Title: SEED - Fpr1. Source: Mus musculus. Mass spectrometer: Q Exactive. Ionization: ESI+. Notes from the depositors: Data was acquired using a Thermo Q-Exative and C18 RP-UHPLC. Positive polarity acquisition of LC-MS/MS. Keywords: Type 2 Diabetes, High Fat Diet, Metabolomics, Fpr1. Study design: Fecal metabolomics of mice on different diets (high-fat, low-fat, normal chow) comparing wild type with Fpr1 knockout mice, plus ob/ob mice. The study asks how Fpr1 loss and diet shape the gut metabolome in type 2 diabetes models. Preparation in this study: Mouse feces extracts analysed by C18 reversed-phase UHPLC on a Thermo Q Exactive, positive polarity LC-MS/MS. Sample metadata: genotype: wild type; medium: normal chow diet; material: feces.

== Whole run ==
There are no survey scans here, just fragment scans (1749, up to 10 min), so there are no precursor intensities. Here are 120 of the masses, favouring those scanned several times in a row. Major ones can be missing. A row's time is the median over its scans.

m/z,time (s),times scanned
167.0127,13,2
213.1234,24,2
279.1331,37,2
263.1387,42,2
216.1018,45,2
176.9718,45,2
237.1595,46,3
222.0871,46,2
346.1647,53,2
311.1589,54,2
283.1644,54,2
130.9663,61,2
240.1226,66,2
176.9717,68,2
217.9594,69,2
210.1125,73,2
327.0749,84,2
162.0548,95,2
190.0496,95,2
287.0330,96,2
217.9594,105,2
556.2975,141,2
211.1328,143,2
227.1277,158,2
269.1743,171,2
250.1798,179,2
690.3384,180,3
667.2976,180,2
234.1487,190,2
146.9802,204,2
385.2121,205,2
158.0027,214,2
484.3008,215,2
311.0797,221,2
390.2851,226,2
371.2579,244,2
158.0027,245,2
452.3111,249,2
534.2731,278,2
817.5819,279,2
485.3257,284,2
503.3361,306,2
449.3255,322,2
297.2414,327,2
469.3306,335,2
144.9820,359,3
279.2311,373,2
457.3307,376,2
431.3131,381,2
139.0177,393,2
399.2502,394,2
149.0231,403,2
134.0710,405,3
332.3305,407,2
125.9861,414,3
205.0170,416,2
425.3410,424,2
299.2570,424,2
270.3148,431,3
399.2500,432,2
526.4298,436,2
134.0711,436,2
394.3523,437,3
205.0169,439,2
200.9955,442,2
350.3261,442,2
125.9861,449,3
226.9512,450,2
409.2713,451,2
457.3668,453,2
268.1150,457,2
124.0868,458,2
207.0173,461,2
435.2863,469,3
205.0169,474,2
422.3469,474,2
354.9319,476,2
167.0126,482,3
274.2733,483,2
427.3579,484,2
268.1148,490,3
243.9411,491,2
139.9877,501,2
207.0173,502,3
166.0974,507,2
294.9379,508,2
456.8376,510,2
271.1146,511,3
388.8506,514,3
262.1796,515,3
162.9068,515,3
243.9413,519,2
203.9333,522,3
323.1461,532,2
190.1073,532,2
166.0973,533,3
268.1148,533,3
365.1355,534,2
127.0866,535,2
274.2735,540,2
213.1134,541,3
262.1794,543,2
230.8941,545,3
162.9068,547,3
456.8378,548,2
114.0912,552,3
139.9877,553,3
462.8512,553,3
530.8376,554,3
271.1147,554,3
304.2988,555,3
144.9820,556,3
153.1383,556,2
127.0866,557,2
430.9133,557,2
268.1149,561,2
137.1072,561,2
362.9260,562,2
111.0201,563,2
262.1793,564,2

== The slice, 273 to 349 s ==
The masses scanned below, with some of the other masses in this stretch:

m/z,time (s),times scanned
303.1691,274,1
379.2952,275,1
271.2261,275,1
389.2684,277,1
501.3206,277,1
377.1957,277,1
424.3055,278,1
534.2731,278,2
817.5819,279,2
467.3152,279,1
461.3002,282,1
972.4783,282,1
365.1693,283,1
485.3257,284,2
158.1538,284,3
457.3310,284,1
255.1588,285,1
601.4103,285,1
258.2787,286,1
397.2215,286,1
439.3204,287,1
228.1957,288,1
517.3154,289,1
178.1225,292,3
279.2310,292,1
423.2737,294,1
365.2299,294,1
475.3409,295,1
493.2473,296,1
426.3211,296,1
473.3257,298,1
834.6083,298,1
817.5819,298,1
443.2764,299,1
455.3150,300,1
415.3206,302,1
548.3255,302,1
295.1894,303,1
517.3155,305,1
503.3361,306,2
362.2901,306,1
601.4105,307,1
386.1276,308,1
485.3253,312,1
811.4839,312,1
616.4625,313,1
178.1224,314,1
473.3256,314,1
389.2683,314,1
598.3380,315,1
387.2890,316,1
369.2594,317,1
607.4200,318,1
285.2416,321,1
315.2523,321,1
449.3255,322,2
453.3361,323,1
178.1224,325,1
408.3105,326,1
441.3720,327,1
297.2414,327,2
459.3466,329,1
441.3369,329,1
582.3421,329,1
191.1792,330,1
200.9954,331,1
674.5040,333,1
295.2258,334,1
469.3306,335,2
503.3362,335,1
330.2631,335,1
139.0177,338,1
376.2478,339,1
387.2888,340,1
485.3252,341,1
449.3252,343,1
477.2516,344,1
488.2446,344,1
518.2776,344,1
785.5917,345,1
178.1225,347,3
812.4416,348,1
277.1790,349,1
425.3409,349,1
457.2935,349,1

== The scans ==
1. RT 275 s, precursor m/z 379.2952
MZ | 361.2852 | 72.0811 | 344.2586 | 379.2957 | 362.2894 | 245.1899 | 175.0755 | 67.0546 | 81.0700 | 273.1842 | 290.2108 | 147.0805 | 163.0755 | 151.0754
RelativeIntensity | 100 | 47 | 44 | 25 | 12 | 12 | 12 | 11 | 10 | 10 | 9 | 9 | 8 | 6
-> C22H39N2O3+; most likely C22H38N2O3 as [M+H]+. No structure assigned. Estimated probability 0.90.
Peak formulas, by exact mass:
379.2957 C22H39N2O3+ (precursor)
361.2852 C22H37N2O2+ loss of H2O
344.2586 C22H34NO2+ loss of H2O + NH3
290.2108 C18H28NO2+ loss of C4H11NO
245.1899 C17H25O+
175.0755 C11H11O2+
163.0755 C10H11O2+
151.0754 C9H11O2+
147.0805 C10H11O+
81.0700 C6H9+
72.0811 C4H10N+
67.0546 C5H7+

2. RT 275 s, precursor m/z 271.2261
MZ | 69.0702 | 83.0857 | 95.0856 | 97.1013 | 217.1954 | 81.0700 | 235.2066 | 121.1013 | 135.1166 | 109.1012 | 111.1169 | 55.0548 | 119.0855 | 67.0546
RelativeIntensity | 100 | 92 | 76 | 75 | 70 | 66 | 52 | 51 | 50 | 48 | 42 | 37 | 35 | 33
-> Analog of 8-hydroxy-8-(3-octyloxiran-2-yl)octanoic acid (CCCCCCCCC1OC1C(O)CCCCCCC(=O)O); mass difference -44.0262, -C2H4O. So [M+H]+ of C16H30O3. The scaffold is a hypothesis.
Peak formulas, by exact mass:
217.1954 C16H25+ loss of 3 H2O
135.1166 C10H15+
121.1013 C9H13+
111.1169 C8H15+
109.1012 C8H13+
97.1013 C7H13+
95.0856 C7H11+
83.0857 C6H11+
81.0700 C6H9+
69.0702 C5H9+
67.0546 C5H7+
55.0548 C4H7+

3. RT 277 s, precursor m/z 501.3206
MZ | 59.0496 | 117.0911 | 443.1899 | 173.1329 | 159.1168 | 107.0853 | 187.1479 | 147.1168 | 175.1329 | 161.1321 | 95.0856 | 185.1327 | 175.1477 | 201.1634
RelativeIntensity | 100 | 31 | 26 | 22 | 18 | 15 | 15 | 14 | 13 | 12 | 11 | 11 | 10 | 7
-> Composition C30H45O6+; not identified further. Estimated probability 1.00.
Peak formulas, by exact mass:
201.1634 C15H21+
187.1479 C14H19+
185.1327 C14H17+
175.1477 C13H19+
175.1329 C9H19O3+
173.1329 C13H17+
161.1321 C12H17+
159.1168 C12H15+
147.1168 C11H15+
117.0911 C6H13O2+
107.0853 C8H11+
95.0856 C7H11+
59.0496 C3H7O+

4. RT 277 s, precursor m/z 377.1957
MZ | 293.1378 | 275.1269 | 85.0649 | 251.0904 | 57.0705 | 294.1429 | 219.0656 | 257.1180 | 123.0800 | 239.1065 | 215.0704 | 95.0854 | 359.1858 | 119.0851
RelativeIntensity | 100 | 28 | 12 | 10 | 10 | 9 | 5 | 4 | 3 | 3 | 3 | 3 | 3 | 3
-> C21H29O6+ fits the precursor's mass; [M+H]+ of C21H28O6. Structure not assigned.
Peak formulas, by exact mass:
293.1378 C16H21O5+ loss of C5H8O
275.1269 C16H19O4+
251.0904 C13H15O5+
219.0656 C12H11O4+
85.0649 C5H9O+
57.0705 C4H9+

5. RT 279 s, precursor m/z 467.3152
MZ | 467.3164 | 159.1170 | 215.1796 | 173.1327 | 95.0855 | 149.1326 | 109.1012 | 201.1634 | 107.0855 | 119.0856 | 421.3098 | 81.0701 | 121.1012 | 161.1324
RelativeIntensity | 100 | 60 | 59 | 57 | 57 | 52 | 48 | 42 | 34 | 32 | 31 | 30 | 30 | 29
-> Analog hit: enoxolone | CC1(C(=O)O)CCC2(C)CCC3(C)C(=CC(=O)C4C5(C)CCC(O)C(C)(C)C5CCC43C)C2C1 | [M+H-H2O]+ | delta +13.9793 | +O -H2. Ion formula C30H43O4+. The scaffold is a hypothesis.
Peak formulas, by exact mass:
467.3164 C30H43O4+ (precursor)
421.3098 C29H41O2+ loss of CH2O2
201.1634 C15H21+
173.1327 C13H17+
161.1324 C12H17+
159.1170 C12H15+
149.1326 C11H17+
121.1012 C9H13+
119.0856 C9H11+
109.1012 C8H13+
107.0855 C8H11+
95.0855 C7H11+
81.0701 C6H9+

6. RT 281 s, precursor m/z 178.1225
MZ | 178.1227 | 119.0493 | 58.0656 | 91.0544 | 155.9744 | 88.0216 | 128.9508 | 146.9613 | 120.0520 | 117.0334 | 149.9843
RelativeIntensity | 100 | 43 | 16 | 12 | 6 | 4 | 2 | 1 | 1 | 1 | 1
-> Composition C11H16NO+; not identified further. Estimated probability 1.00.
Peak formulas, by exact mass:
178.1227 C11H16NO+ (precursor)
119.0493 C8H7O+ loss of C3H9N
91.0544 C7H7+ loss of C4H9NO
58.0656 C3H8N+
Chance of each structure for C11H16NO [M]+:
(3-formylphenyl)methyl-trimethylazanium, C[N+](C)(C)Cc1cccc(C=O)c1: 0.34
(2-formylphenyl)methyl-trimethylazanium, C[N+](C)(C)Cc1ccccc1C=O: 0.27
trimethyl(phenacyl)azanium, C[N+](C)(C)CC(=O)c1ccccc1: 0.16
(4-formylphenyl)methyl-trimethylazanium, C[N+](C)(C)Cc1ccc(C=O)cc1: 0.04
other: 0.19

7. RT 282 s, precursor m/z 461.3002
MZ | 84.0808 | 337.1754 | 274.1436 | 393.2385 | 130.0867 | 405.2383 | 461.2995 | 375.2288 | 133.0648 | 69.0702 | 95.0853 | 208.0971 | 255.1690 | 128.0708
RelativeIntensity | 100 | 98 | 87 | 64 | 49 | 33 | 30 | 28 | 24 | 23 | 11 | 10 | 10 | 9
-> C26H41N2O5+; most likely C26H40N2O5 as [M+H]+. No structure assigned. Estimated probability 0.88.
Peak formulas, by exact mass:
461.2995 C26H41N2O5+ (precursor)
405.2383 C22H33N2O5+ loss of C4H8
393.2385 C21H33N2O5+ loss of C5H8
375.2288 C21H31N2O4+ loss of C5H10O
337.1754 C17H25N2O5+
274.1436 C16H20NO3+
208.0971 C11H14NO3+
133.0648 C9H9O+
130.0867 C6H12NO2+
128.0708 C6H10NO2+
95.0853 C7H11+
84.0808 C5H10N+
69.0702 C5H9+

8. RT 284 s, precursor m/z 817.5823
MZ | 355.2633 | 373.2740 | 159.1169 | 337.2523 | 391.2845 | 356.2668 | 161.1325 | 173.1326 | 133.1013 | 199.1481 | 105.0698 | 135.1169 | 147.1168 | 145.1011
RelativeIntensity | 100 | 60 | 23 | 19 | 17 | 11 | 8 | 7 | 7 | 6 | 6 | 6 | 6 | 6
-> Composition C48H81O10+; not identified further. Estimated probability 1.00. Likely class: Steroids and steroid derivatives.
Peak formulas, by exact mass:
391.2845 C24H39O4+
373.2740 C24H37O3+
355.2633 C24H35O2+
337.2523 C24H33O+
199.1481 C15H19+
173.1326 C13H17+
161.1325 C12H17+
159.1169 C12H15+
147.1168 C11H15+
145.1011 C11H13+
135.1169 C10H15+
133.1013 C10H13+
105.0698 C8H9+

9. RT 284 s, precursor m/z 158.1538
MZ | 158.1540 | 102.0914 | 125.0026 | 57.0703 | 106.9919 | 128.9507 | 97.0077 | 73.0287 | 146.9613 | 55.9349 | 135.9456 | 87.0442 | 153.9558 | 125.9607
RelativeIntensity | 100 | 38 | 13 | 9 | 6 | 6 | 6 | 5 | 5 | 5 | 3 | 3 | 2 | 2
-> Composition C9H20NO+; not identified further. Estimated probability 1.00.
Peak formulas, by exact mass:
158.1540 C9H20NO+ (precursor)
102.0914 C5H12NO+ loss of C4H8
57.0703 C4H9+

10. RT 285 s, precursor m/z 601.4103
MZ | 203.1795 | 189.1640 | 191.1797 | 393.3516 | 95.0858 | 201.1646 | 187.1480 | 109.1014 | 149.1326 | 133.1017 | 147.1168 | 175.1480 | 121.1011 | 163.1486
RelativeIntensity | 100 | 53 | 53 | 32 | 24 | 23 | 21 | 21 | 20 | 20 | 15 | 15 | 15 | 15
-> Composition C36H57O7+; not identified further. Estimated probability 0.99. Likely class: Prenol lipids.
Peak formulas, by exact mass:
393.3516 C29H45+
203.1795 C15H23+
201.1646 C15H21+
191.1797 C14H23+
189.1640 C14H21+
187.1480 C14H19+
175.1480 C13H19+
163.1486 C12H19+
149.1326 C11H17+
147.1168 C11H15+
133.1017 C10H13+
121.1011 C9H13+
109.1014 C8H13+
95.0858 C7H11+
Chance of each structure:
CC1(C)CCC2(C(=O)OC3OC(CO)C(O)C(O)C3O)CCC3(C)C(=CCC4C5(C)CCC(O)C(C)(C)C5CCC43C)C2C1 as [M+H-H2O]+: 0.26
Vitalboside A, CC1(C)CCC2(C(=O)O)CCC3(C)C(=CCC4C5(C)CCC(OC6OC(CO)C(O)C(O)C6O)C(C)(C)C5CCC43C)C2C1 as [M+H-H2O]+: 0.03
CC1(C)CCC2(C(=O)O)C(O)CC3(C)C(=CCC4C5(C)CCC(OC(=O)CC(C)(C)C(=O)O)C(C)(C)C5CCC43C)C2C1 as [M+H]+: 0.03
other: 0.68

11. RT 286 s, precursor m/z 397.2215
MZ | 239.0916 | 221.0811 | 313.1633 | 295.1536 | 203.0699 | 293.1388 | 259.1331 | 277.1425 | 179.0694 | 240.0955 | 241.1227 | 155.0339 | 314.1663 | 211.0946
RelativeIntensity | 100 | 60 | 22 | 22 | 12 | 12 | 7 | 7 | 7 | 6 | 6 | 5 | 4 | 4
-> C21H33O7+; most likely C21H32O7 as [M+H]+. No structure assigned. This scan alone may not settle the call. Estimated probability 0.85.
Peak formulas, by exact mass:
313.1633 C16H25O6+ loss of C5H8O
295.1536 C16H23O5+
293.1388 C16H21O5+
277.1425 C16H21O4+
239.0916 C12H15O5+
221.0811 C12H13O4+
203.0699 C12H11O3+
179.0694 C10H11O3+
155.0339 C7H7O4+

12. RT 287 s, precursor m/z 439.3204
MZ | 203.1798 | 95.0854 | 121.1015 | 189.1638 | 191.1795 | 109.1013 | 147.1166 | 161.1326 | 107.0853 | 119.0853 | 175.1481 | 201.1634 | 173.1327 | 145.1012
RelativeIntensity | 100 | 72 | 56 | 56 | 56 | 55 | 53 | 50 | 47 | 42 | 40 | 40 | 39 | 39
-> Composition C29H43O3+; not identified further. Estimated probability 0.99.
Peak formulas, by exact mass:
203.1798 C15H23+
201.1634 C15H21+
191.1795 C14H23+
189.1638 C14H21+
175.1481 C13H19+
173.1327 C13H17+
161.1326 C12H17+
147.1166 C11H15+
145.1012 C11H13+
121.1015 C9H13+
119.0853 C9H11+
109.1013 C8H13+
107.0853 C8H11+
95.0854 C7H11+

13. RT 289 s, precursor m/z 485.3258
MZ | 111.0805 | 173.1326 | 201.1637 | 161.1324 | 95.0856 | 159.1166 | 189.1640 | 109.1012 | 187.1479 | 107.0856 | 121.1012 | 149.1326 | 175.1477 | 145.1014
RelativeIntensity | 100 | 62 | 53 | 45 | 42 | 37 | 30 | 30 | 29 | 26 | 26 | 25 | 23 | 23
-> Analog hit: Asiatic Acid | CC1CCC2(C(=O)O)CCC3(C)C(=CCC4C5(C)CC(O)C(O)C(C)(CO)C5CCC43C)C2C1C | [M+H-H2O]+ | delta +13.9793 | +O -H2. Ion formula C30H45O5+. The scaffold is a hypothesis.
Peak formulas, by exact mass:
201.1637 C15H21+
189.1640 C14H21+
187.1479 C14H19+
175.1477 C13H19+
173.1326 C13H17+
161.1324 C12H17+
159.1166 C12H15+
149.1326 C11H17+
145.1014 C11H13+
121.1012 C9H13+
109.1012 C8H13+
107.0856 C8H11+
95.0856 C7H11+

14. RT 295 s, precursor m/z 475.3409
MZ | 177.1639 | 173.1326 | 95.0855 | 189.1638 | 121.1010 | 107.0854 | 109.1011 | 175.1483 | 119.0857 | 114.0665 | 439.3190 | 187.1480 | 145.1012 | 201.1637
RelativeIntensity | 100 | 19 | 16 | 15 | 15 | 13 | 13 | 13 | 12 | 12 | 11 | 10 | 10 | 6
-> Composition C29H47O5+; not identified further. Estimated probability 0.98.
Peak formulas, by exact mass:
439.3190 C29H43O3+ loss of 2 H2O
201.1637 C15H21+
189.1638 C14H21+
187.1480 C14H19+
177.1639 C13H21+
175.1483 C13H19+
173.1326 C13H17+
145.1012 C11H13+
121.1010 C9H13+
119.0857 C9H11+
109.1011 C8H13+
107.0854 C8H11+
95.0855 C7H11+

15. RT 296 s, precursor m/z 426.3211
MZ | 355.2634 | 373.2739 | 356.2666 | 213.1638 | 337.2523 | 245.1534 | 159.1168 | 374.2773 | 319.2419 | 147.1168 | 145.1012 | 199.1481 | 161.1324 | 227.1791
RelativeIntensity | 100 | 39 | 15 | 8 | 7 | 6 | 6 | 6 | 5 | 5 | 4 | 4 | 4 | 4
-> C24H40O5, seen as [M+NH4]+. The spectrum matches cholic acid, C1C2C(C(O)CC3CC(O)CCC32C)C2CCC(C(C)CCC(=O)O)C2(C)C1O (MSI level 2). Class: Lipids and lipid-like molecules > Steroids and steroid derivatives.
Peak formulas, by exact mass:
373.2739 C24H37O3+ loss of 2 H2O + NH3
355.2634 C24H35O2+
337.2523 C24H33O+
227.1791 C17H23+
213.1638 C16H21+
199.1481 C15H19+
161.1324 C12H17+
159.1168 C12H15+
147.1168 C11H15+
145.1012 C11H13+

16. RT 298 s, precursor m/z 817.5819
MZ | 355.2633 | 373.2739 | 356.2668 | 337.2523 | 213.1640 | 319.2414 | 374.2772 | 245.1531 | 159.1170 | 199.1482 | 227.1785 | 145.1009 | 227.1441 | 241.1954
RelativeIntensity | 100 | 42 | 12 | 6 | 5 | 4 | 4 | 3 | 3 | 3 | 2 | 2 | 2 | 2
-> Comes out with scan 15, and the two masses fit one molecule, C24H40O5, as [M+NH4]+ there and [2M+H]+ here. The ion is then C48H81O10+.
Peak formulas, by exact mass:
373.2739 C24H37O3+
355.2633 C24H35O2+
337.2523 C24H33O+
319.2414 C24H31+
213.1640 C16H21+

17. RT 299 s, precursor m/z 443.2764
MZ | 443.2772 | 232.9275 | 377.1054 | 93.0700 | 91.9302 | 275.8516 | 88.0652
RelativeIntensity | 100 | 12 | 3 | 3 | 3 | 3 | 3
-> Ion formula probably C25H40NaO5+. Another ion of the same compound would help confirm this.

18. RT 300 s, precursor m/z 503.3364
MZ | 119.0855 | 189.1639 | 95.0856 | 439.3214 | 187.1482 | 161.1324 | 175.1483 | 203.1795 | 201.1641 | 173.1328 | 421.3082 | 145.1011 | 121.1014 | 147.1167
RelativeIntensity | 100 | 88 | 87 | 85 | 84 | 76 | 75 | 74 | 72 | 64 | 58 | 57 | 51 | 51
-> C30H47O6+; most likely C30H46O6 as [M+H]+. No structure assigned. Estimated probability 0.92.
Peak formulas, by exact mass:
439.3214 C29H43O3+ loss of CH2O2 + H2O
203.1795 C15H23+
201.1641 C15H21+
189.1639 C14H21+
187.1482 C14H19+
175.1483 C13H19+
173.1328 C13H17+
161.1324 C12H17+
147.1167 C11H15+
145.1011 C11H13+
121.1014 C9H13+
119.0855 C9H11+
95.0856 C7H11+

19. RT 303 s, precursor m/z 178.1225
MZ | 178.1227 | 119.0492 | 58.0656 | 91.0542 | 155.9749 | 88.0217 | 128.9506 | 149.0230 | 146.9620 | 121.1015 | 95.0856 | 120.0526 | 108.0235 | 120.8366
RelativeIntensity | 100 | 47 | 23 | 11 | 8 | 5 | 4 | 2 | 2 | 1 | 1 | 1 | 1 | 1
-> Composition C11H16NO+; not identified further. Estimated probability 1.00.
Peak formulas, by exact mass:
178.1227 C11H16NO+ (precursor)
119.0492 C8H7O+ loss of C3H9N
91.0542 C7H7+ loss of C4H9NO
58.0656 C3H8N+
Chance of each structure for C11H16NO [M]+:
(3-formylphenyl)methyl-trimethylazanium, C[N+](C)(C)Cc1cccc(C=O)c1: 0.34
(2-formylphenyl)methyl-trimethylazanium, C[N+](C)(C)Cc1ccccc1C=O: 0.27
trimethyl(phenacyl)azanium, C[N+](C)(C)CC(=O)c1ccccc1: 0.16
(4-formylphenyl)methyl-trimethylazanium, C[N+](C)(C)Cc1ccc(C=O)cc1: 0.04
other: 0.19

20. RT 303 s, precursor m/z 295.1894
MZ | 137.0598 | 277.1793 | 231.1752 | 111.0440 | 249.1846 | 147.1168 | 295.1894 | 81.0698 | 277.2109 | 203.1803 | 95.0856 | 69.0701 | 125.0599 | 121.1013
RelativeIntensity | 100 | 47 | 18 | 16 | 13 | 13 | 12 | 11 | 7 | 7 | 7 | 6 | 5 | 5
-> Composition C17H27O4+; not identified further. Estimated probability 0.99.
Peak formulas, by exact mass:
295.1894 C17H27O4+ (precursor)
277.1793 C17H25O3+ loss of H2O
249.1846 C16H25O2+ loss of CH2O2
231.1752 C16H23O+ loss of CH2O2 + H2O
203.1803 C15H23+ loss of C2H4O4
147.1168 C11H15+
137.0598 C8H9O2+
125.0599 C7H9O2+
121.1013 C9H13+
111.0440 C6H7O2+
95.0856 C7H11+
81.0698 C6H9+
69.0701 C5H9+

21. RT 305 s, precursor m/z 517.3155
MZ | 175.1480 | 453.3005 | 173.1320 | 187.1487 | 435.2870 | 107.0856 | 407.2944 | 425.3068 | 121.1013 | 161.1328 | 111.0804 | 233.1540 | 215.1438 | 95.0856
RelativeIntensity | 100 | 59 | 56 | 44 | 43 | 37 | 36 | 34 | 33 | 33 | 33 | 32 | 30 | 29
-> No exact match. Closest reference: ilexgeninA, CC1CCC2(C(=O)O)CCC3(C)C(=CCC4C5(C)CCC(O)C(C)(C(=O)O)C5CCC43C)C2C1(C)O ([M+H]+ 503.3367), shifted by +13.9793 (+O -H2). Likely C30H44O7, observed as [M+H]+. Reads as CH2 oxidized to a carbonyl. Treat the relationship as a lead only.
Peak formulas, by exact mass:
453.3005 C29H41O4+ loss of CH2O2 + H2O
407.2944 C28H39O2+
233.1540 C15H21O2+
215.1438 C15H19O+
187.1487 C14H19+
175.1480 C13H19+
173.1320 C13H17+
161.1328 C12H17+
121.1013 C9H13+
107.0856 C8H11+
95.0856 C7H11+

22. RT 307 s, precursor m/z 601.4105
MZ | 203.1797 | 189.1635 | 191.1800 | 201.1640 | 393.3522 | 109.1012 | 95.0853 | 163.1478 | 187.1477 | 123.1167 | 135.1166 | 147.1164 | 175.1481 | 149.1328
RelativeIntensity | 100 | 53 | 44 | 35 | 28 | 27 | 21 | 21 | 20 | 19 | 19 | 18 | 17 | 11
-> Composition C36H57O7+; not identified further. Estimated probability 0.99. Likely class: Prenol lipids.
Peak formulas, by exact mass:
393.3522 C29H45+
203.1797 C15H23+
201.1640 C15H21+
191.1800 C14H23+
189.1635 C14H21+
187.1477 C14H19+
175.1481 C13H19+
163.1478 C12H19+
149.1328 C11H17+
147.1164 C11H15+
135.1166 C10H15+
123.1167 C9H15+
109.1012 C8H13+
95.0853 C7H11+
Chance of each structure:
CC1(C)CCC2(C(=O)OC3OC(CO)C(O)C(O)C3O)CCC3(C)C(=CCC4C5(C)CCC(O)C(C)(C)C5CCC43C)C2C1 as [M+H-H2O]+: 0.26
Vitalboside A, CC1(C)CCC2(C(=O)O)CCC3(C)C(=CCC4C5(C)CCC(OC6OC(CO)C(O)C(O)C6O)C(C)(C)C5CCC43C)C2C1 as [M+H-H2O]+: 0.03
CC1(C)CCC2(C(=O)O)C(O)CC3(C)C(=CCC4C5(C)CCC(OC(=O)CC(C)(C)C(=O)O)C(C)(C)C5CCC43C)C2C1 as [M+H]+: 0.03
other: 0.68

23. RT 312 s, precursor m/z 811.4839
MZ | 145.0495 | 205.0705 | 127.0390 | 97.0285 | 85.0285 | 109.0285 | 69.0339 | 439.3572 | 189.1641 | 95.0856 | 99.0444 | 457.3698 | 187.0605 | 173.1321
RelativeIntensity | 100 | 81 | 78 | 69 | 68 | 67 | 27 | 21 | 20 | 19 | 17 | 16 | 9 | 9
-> C43H71O14+; most likely C43H70O14 as [M+H]+. No structure assigned. Estimated probability 0.98. Likely class: Prenol lipids.
Peak formulas, by exact mass:
439.3572 C30H47O2+
205.0705 C8H13O6+
189.1641 C14H21+
187.0605 C8H11O5+
173.1321 C13H17+
145.0495 C6H9O4+
127.0390 C6H7O3+
109.0285 C6H5O2+
99.0444 C5H7O2+
97.0285 C5H5O2+
95.0856 C7H11+
85.0285 C4H5O2+
69.0339 C4H5O+

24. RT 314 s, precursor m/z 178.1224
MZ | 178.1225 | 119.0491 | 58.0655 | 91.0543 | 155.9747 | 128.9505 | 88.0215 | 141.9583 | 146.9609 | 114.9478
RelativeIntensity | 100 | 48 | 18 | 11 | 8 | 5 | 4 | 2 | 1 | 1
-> Composition C11H16NO+; not identified further. Estimated probability 1.00.
Peak formulas, by exact mass:
178.1225 C11H16NO+ (precursor)
119.0491 C8H7O+ loss of C3H9N
91.0543 C7H7+ loss of C4H9NO
58.0655 C3H8N+
Chance of each structure for C11H16NO [M]+:
(3-formylphenyl)methyl-trimethylazanium, C[N+](C)(C)Cc1cccc(C=O)c1: 0.34
(2-formylphenyl)methyl-trimethylazanium, C[N+](C)(C)Cc1ccccc1C=O: 0.27
trimethyl(phenacyl)azanium, C[N+](C)(C)CC(=O)c1ccccc1: 0.16
(4-formylphenyl)methyl-trimethylazanium, C[N+](C)(C)Cc1ccc(C=O)cc1: 0.04
other: 0.19

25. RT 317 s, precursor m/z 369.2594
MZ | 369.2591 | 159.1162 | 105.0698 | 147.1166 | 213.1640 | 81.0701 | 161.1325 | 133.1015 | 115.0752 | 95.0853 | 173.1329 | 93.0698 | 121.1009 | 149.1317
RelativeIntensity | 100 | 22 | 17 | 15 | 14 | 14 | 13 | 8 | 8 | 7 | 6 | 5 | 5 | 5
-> Ion formula probably C19H38NaO5+. Another ion of the same compound would help confirm this. Estimated probability 0.58.
Peak formulas, by exact mass:
369.2591 C19H38NaO5+ (precursor)
213.1640 C16H21+
173.1329 C13H17+
161.1325 C12H17+
159.1162 C12H15+
149.1317 C11H17+
147.1166 C11H15+
133.1015 C10H13+
121.1009 C9H13+
115.0752 C6H11O2+
105.0698 C8H9+
95.0853 C7H11+
93.0698 C7H9+
81.0701 C6H9+

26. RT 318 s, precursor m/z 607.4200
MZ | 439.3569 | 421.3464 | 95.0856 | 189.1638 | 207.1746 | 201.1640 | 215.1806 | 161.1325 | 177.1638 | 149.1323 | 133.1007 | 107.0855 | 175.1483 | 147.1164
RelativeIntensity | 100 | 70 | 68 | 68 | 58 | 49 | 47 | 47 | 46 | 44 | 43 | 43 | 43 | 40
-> C35H59O8+; most likely C35H58O8 as [M+H]+. No structure assigned. Estimated probability 0.96. Likely class: Prenol lipids.
Peak formulas, by exact mass:
439.3569 C30H47O2+
207.1746 C14H23O+
201.1640 C15H21+
189.1638 C14H21+
177.1638 C13H21+
175.1483 C13H19+
161.1325 C12H17+
149.1323 C11H17+
147.1164 C11H15+
133.1007 C10H13+
107.0855 C8H11+
95.0856 C7H11+
Chance of each structure for C35H58O8 [M+H]+:
CC1(C)CC2C3=CCC4C5(C)CCC(O)C(C)(CO)C5CCC4(C)C3(C)CCC2(C)C(OC2OCC(O)C(O)C2O)C1O: 0.13
CC1(C)CC2C3=CCC4C5(C)CCC(O)C(C)(CO)C5CCC4(C)C3(C)CCC2(C)C(O)C1OC1OCC(O)C(O)C1O: 0.05
other: 0.82

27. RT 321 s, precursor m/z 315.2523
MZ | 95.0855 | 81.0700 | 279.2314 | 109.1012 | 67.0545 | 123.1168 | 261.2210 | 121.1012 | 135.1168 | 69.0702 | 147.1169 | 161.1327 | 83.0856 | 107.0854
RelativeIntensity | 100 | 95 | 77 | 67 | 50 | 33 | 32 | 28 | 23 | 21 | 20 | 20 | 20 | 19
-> C18H35O4+; most likely C18H34O4 as [M+H]+. No structure assigned. Estimated probability 0.81.
Peak formulas, by exact mass:
279.2314 C18H31O2+ loss of 2 H2O
261.2210 C18H29O+ loss of 3 H2O
161.1327 C12H17+
147.1169 C11H15+
135.1168 C10H15+
123.1168 C9H15+
121.1012 C9H13+
109.1012 C8H13+
107.0854 C8H11+
95.0855 C7H11+
83.0856 C6H11+
81.0700 C6H9+
69.0702 C5H9+
67.0545 C5H7+
Chance of each structure for C18H34O4 [M+H]+:
18-hydroxy-(9,10)-epoxy-octadecanoate, O=C(O)CCCCCCCC1OC1CCCCCCCCO: 0.10
other: 0.90

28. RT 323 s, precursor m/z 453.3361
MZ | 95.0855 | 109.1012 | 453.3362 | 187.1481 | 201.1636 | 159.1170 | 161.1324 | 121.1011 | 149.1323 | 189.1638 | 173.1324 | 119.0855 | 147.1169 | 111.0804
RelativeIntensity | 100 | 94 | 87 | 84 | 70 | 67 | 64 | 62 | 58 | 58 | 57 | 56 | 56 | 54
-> Composition C30H45O3+; not identified further. Estimated probability 1.00. Likely class: Prenol lipids.
Peak formulas, by exact mass:
453.3362 C30H45O3+ (precursor)
201.1636 C15H21+
189.1638 C14H21+
187.1481 C14H19+
173.1324 C13H17+
161.1324 C12H17+
159.1170 C12H15+
149.1323 C11H17+
147.1169 C11H15+
121.1011 C9H13+
119.0855 C9H11+
111.0804 C7H11O+
109.1012 C8H13+
95.0855 C7H11+

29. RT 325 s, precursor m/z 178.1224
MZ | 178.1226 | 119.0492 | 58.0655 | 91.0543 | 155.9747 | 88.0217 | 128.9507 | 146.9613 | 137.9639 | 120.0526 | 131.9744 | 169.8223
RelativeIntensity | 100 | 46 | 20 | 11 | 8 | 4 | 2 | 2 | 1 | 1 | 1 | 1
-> Composition C11H16NO+; not identified further. Estimated probability 1.00.
Peak formulas, by exact mass:
178.1226 C11H16NO+ (precursor)
119.0492 C8H7O+ loss of C3H9N
91.0543 C7H7+ loss of C4H9NO
58.0655 C3H8N+
Chance of each structure for C11H16NO [M]+:
(3-formylphenyl)methyl-trimethylazanium, C[N+](C)(C)Cc1cccc(C=O)c1: 0.34
(2-formylphenyl)methyl-trimethylazanium, C[N+](C)(C)Cc1ccccc1C=O: 0.27
trimethyl(phenacyl)azanium, C[N+](C)(C)CC(=O)c1ccccc1: 0.16
(4-formylphenyl)methyl-trimethylazanium, C[N+](C)(C)Cc1ccc(C=O)cc1: 0.04
other: 0.19

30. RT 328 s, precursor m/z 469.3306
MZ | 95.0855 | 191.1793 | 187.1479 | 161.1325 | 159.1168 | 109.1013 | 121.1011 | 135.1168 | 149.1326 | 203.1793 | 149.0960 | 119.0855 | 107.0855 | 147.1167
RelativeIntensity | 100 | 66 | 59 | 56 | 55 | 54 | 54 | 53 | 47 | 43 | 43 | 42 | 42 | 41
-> Composition C30H45O4+; not identified further. Estimated probability 1.00. Likely class: Prenol lipids.
Peak formulas, by exact mass:
203.1793 C15H23+
191.1793 C14H23+
187.1479 C14H19+
161.1325 C12H17+
159.1168 C12H15+
149.1326 C11H17+
149.0960 C10H13O+
147.1167 C11H15+
135.1168 C10H15+
121.1011 C9H13+
119.0855 C9H11+
109.1013 C8H13+
107.0855 C8H11+
95.0855 C7H11+

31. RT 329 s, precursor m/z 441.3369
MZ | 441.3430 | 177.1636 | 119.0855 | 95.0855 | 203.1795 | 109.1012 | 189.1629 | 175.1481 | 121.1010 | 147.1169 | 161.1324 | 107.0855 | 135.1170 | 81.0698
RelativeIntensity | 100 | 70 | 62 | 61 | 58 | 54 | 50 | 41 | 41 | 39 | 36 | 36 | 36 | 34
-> Candidate ion formulas, none certain: C29H45O3+ 0.80. If C29H45O3+: assigned product ions: 203.1795 C15H23+, 189.1629 C14H21+, 177.1636 C13H21+, 175.1481 C13H19+, 161.1324 C12H17+, 147.1169 C11H15+, 135.1170 C10H15+, 121.1010 C9H13+, 119.0855 C9H11+, 109.1012 C8H13+, 107.0855 C8H11+, 95.0855 C7H11+, 81.0698 C6H9+.

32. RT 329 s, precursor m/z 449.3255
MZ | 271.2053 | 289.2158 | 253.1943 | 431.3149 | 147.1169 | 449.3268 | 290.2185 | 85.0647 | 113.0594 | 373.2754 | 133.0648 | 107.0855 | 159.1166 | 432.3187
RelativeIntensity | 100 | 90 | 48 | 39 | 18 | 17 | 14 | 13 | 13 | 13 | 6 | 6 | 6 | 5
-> Composition C27H45O5+; not identified further. Estimated probability 1.00. Likely class: Steroids and steroid derivatives.
Peak formulas, by exact mass:
449.3268 C27H45O5+ (precursor)
431.3149 C27H43O4+ loss of H2O
289.2158 C19H29O2+
271.2053 C19H27O+
159.1166 C12H15+
147.1169 C11H15+
133.0648 C9H9O+
113.0594 C6H9O2+
107.0855 C8H11+
85.0647 C5H9O+

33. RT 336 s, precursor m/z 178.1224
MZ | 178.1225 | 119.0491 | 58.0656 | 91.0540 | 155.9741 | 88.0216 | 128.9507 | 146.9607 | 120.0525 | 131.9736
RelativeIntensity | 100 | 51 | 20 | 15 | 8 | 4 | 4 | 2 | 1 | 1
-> Composition C11H16NO+; not identified further. Estimated probability 1.00.
Peak formulas, by exact mass:
178.1225 C11H16NO+ (precursor)
119.0491 C8H7O+ loss of C3H9N
91.0540 C7H7+ loss of C4H9NO
58.0656 C3H8N+
Chance of each structure for C11H16NO [M]+:
(3-formylphenyl)methyl-trimethylazanium, C[N+](C)(C)Cc1cccc(C=O)c1: 0.34
(2-formylphenyl)methyl-trimethylazanium, C[N+](C)(C)Cc1ccccc1C=O: 0.27
trimethyl(phenacyl)azanium, C[N+](C)(C)CC(=O)c1ccccc1: 0.16
(4-formylphenyl)methyl-trimethylazanium, C[N+](C)(C)Cc1ccc(C=O)cc1: 0.04
other: 0.19

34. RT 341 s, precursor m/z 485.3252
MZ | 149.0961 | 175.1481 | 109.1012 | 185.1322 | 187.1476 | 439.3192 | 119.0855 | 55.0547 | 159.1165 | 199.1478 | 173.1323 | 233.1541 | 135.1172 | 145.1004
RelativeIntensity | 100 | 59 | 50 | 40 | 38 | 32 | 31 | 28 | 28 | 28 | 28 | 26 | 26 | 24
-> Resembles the [M+H-H2O]+ spectrum of Asiatic Acid (CC1CCC2(C(=O)O)CCC3(C)C(=CCC4C5(C)CC(O)C(O)C(C)(CO)C5CCC43C)C2C1C, m/z 471.3469); the precursor differs by +O -H2. Ion formula C30H45O5+. Treat the relationship as a lead only.
Peak formulas, by exact mass:
439.3192 C29H43O3+ loss of CH2O2
233.1541 C15H21O2+
199.1478 C15H19+
187.1476 C14H19+
175.1481 C13H19+
173.1323 C13H17+
159.1165 C12H15+
149.0961 C10H13O+
145.1004 C11H13+
135.1172 C10H15+
119.0855 C9H11+
109.1012 C8H13+
55.0547 C4H7+

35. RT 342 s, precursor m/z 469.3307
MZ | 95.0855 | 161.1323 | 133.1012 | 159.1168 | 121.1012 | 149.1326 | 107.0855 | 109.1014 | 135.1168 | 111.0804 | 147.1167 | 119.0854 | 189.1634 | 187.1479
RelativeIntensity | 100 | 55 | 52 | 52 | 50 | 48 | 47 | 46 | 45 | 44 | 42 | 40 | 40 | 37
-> Composition C30H45O4+; not identified further. Estimated probability 1.00. Likely class: Prenol lipids.
Peak formulas, by exact mass:
189.1634 C14H21+
187.1479 C14H19+
161.1323 C12H17+
159.1168 C12H15+
149.1326 C11H17+
147.1167 C11H15+
135.1168 C10H15+
133.1012 C10H13+
121.1012 C9H13+
119.0854 C9H11+
111.0804 C7H11O+
109.1014 C8H13+
107.0855 C8H11+
95.0855 C7H11+

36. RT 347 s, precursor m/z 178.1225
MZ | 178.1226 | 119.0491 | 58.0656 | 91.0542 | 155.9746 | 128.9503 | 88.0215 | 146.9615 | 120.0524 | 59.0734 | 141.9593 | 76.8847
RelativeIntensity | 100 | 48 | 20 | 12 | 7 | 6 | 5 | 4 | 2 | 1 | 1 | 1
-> Composition C11H16NO+; not identified further. Estimated probability 1.00.
Peak formulas, by exact mass:
178.1226 C11H16NO+ (precursor)
119.0491 C8H7O+ loss of C3H9N
91.0542 C7H7+ loss of C4H9NO
58.0656 C3H8N+
Chance of each structure for C11H16NO [M]+:
(3-formylphenyl)methyl-trimethylazanium, C[N+](C)(C)Cc1cccc(C=O)c1: 0.34
(2-formylphenyl)methyl-trimethylazanium, C[N+](C)(C)Cc1ccccc1C=O: 0.27
trimethyl(phenacyl)azanium, C[N+](C)(C)CC(=O)c1ccccc1: 0.16
(4-formylphenyl)methyl-trimethylazanium, C[N+](C)(C)Cc1ccc(C=O)cc1: 0.04
other: 0.19

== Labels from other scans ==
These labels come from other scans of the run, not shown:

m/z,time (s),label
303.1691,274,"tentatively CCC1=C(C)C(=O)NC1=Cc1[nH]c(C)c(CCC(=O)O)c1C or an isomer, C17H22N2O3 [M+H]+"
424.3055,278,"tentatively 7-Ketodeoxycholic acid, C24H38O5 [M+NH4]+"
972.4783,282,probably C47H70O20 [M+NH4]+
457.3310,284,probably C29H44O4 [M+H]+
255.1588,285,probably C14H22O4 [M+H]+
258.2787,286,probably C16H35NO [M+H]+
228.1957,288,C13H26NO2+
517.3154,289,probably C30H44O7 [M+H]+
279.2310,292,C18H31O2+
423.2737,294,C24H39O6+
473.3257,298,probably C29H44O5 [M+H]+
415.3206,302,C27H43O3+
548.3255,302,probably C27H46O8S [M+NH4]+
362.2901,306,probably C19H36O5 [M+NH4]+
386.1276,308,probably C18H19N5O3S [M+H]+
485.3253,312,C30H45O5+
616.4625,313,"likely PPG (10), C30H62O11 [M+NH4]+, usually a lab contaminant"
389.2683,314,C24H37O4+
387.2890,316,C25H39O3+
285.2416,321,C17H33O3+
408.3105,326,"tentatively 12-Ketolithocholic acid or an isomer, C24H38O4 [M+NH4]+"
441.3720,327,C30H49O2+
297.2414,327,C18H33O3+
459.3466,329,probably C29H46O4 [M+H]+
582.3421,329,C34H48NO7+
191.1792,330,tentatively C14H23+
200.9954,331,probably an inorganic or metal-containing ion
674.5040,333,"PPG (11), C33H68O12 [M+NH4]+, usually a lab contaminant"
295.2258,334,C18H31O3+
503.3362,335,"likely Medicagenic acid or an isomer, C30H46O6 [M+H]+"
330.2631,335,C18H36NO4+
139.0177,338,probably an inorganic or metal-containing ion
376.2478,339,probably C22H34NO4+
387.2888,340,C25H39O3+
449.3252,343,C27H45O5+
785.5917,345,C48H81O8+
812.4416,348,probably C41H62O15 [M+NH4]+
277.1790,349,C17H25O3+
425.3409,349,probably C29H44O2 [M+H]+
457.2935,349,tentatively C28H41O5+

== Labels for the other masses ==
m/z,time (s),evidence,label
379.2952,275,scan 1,probably C22H38N2O3 [M+H]+
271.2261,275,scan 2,probably C16H30O3 [M+H]+
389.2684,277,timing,probably [M+H-H2O]+ of the molecule that gives 424.3055 (tentatively 7-Ketodeoxycholic acid)
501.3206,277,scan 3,C30H45O6+
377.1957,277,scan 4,probably C21H28O6 [M+H]+
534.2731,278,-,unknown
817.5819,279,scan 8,C48H81O10+
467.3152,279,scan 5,C30H43O4+
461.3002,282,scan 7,probably C26H40N2O5 [M+H]+
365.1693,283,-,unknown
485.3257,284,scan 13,C30H45O5+
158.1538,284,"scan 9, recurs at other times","C9H20NO+ (perhaps background, or a peak's tail)"
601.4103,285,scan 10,C36H57O7+
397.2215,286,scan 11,probably C21H32O7 [M+H]+
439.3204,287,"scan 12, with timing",probably [M+H-H2O]+ of the molecule that gives 457.3310 (C29H44O4)
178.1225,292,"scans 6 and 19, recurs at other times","C11H16NO+ (perhaps background, or a peak's tail)"
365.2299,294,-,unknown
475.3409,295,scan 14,C29H47O5+
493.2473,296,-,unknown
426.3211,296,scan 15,"putatively cholic acid, C24H40O5 [M+NH4]+"
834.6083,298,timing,probably [2M+NH4]+ of the molecule that gives 426.3211 (putatively cholic acid)
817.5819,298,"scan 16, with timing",probably [2M+H]+ of the molecule that gives 426.3211 (putatively cholic acid)
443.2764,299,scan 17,tentatively C25H40NaO5+
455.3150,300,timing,probably [M+H-H2O]+ of the molecule that gives 473.3257 (C29H44O5)
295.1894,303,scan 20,C17H27O4+
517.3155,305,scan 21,probably C30H44O7 [M+H]+
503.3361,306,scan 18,probably C30H46O6 [M+H]+
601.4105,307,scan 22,C36H57O7+
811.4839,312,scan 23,probably C43H70O14 [M+H]+
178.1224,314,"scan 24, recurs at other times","C11H16NO+ (perhaps background, or a peak's tail)"
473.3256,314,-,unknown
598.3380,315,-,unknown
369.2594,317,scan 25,tentatively C19H38NaO5+
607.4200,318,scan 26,probably C35H58O8 [M+H]+
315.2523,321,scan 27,probably C18H34O4 [M+H]+
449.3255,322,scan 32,C27H45O5+
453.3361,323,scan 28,C30H45O3+
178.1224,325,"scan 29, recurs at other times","C11H16NO+ (perhaps background, or a peak's tail)"
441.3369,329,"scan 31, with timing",probably [M+H-H2O]+ of the molecule that gives 459.3466 (C29H46O4)
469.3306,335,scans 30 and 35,C30H45O4+
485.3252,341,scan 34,C30H45O5+
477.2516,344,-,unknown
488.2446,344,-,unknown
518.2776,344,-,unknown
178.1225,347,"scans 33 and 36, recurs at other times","C11H16NO+ (perhaps background, or a peak's tail)"

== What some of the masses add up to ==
- At 278 s, 2 masses probably come from one molecule, tentatively 7-Ketodeoxycholic acid (C24H38O5): 424.3055 [M+NH4]+ and 389.2684 [M+H-H2O]+.
- At 284 s, 2 masses probably come from one molecule, C29H44O4: 457.3310 [M+H]+ and 439.3204 [M+H-H2O]+.
- At 296 s, 3 masses probably come from one molecule, putatively cholic acid (C24H40O5): 426.3211 [M+NH4]+, 817.5819 [2M+H]+ and 834.6083 [2M+NH4]+.
- At 298 s, 2 masses probably come from one molecule, C29H44O5: 473.3257 [M+H]+ and 455.3150 [M+H-H2O]+.
- At 329 s, 2 masses probably come from one molecule, C29H46O4: 459.3466 [M+H]+ and 441.3369 [M+H-H2O]+.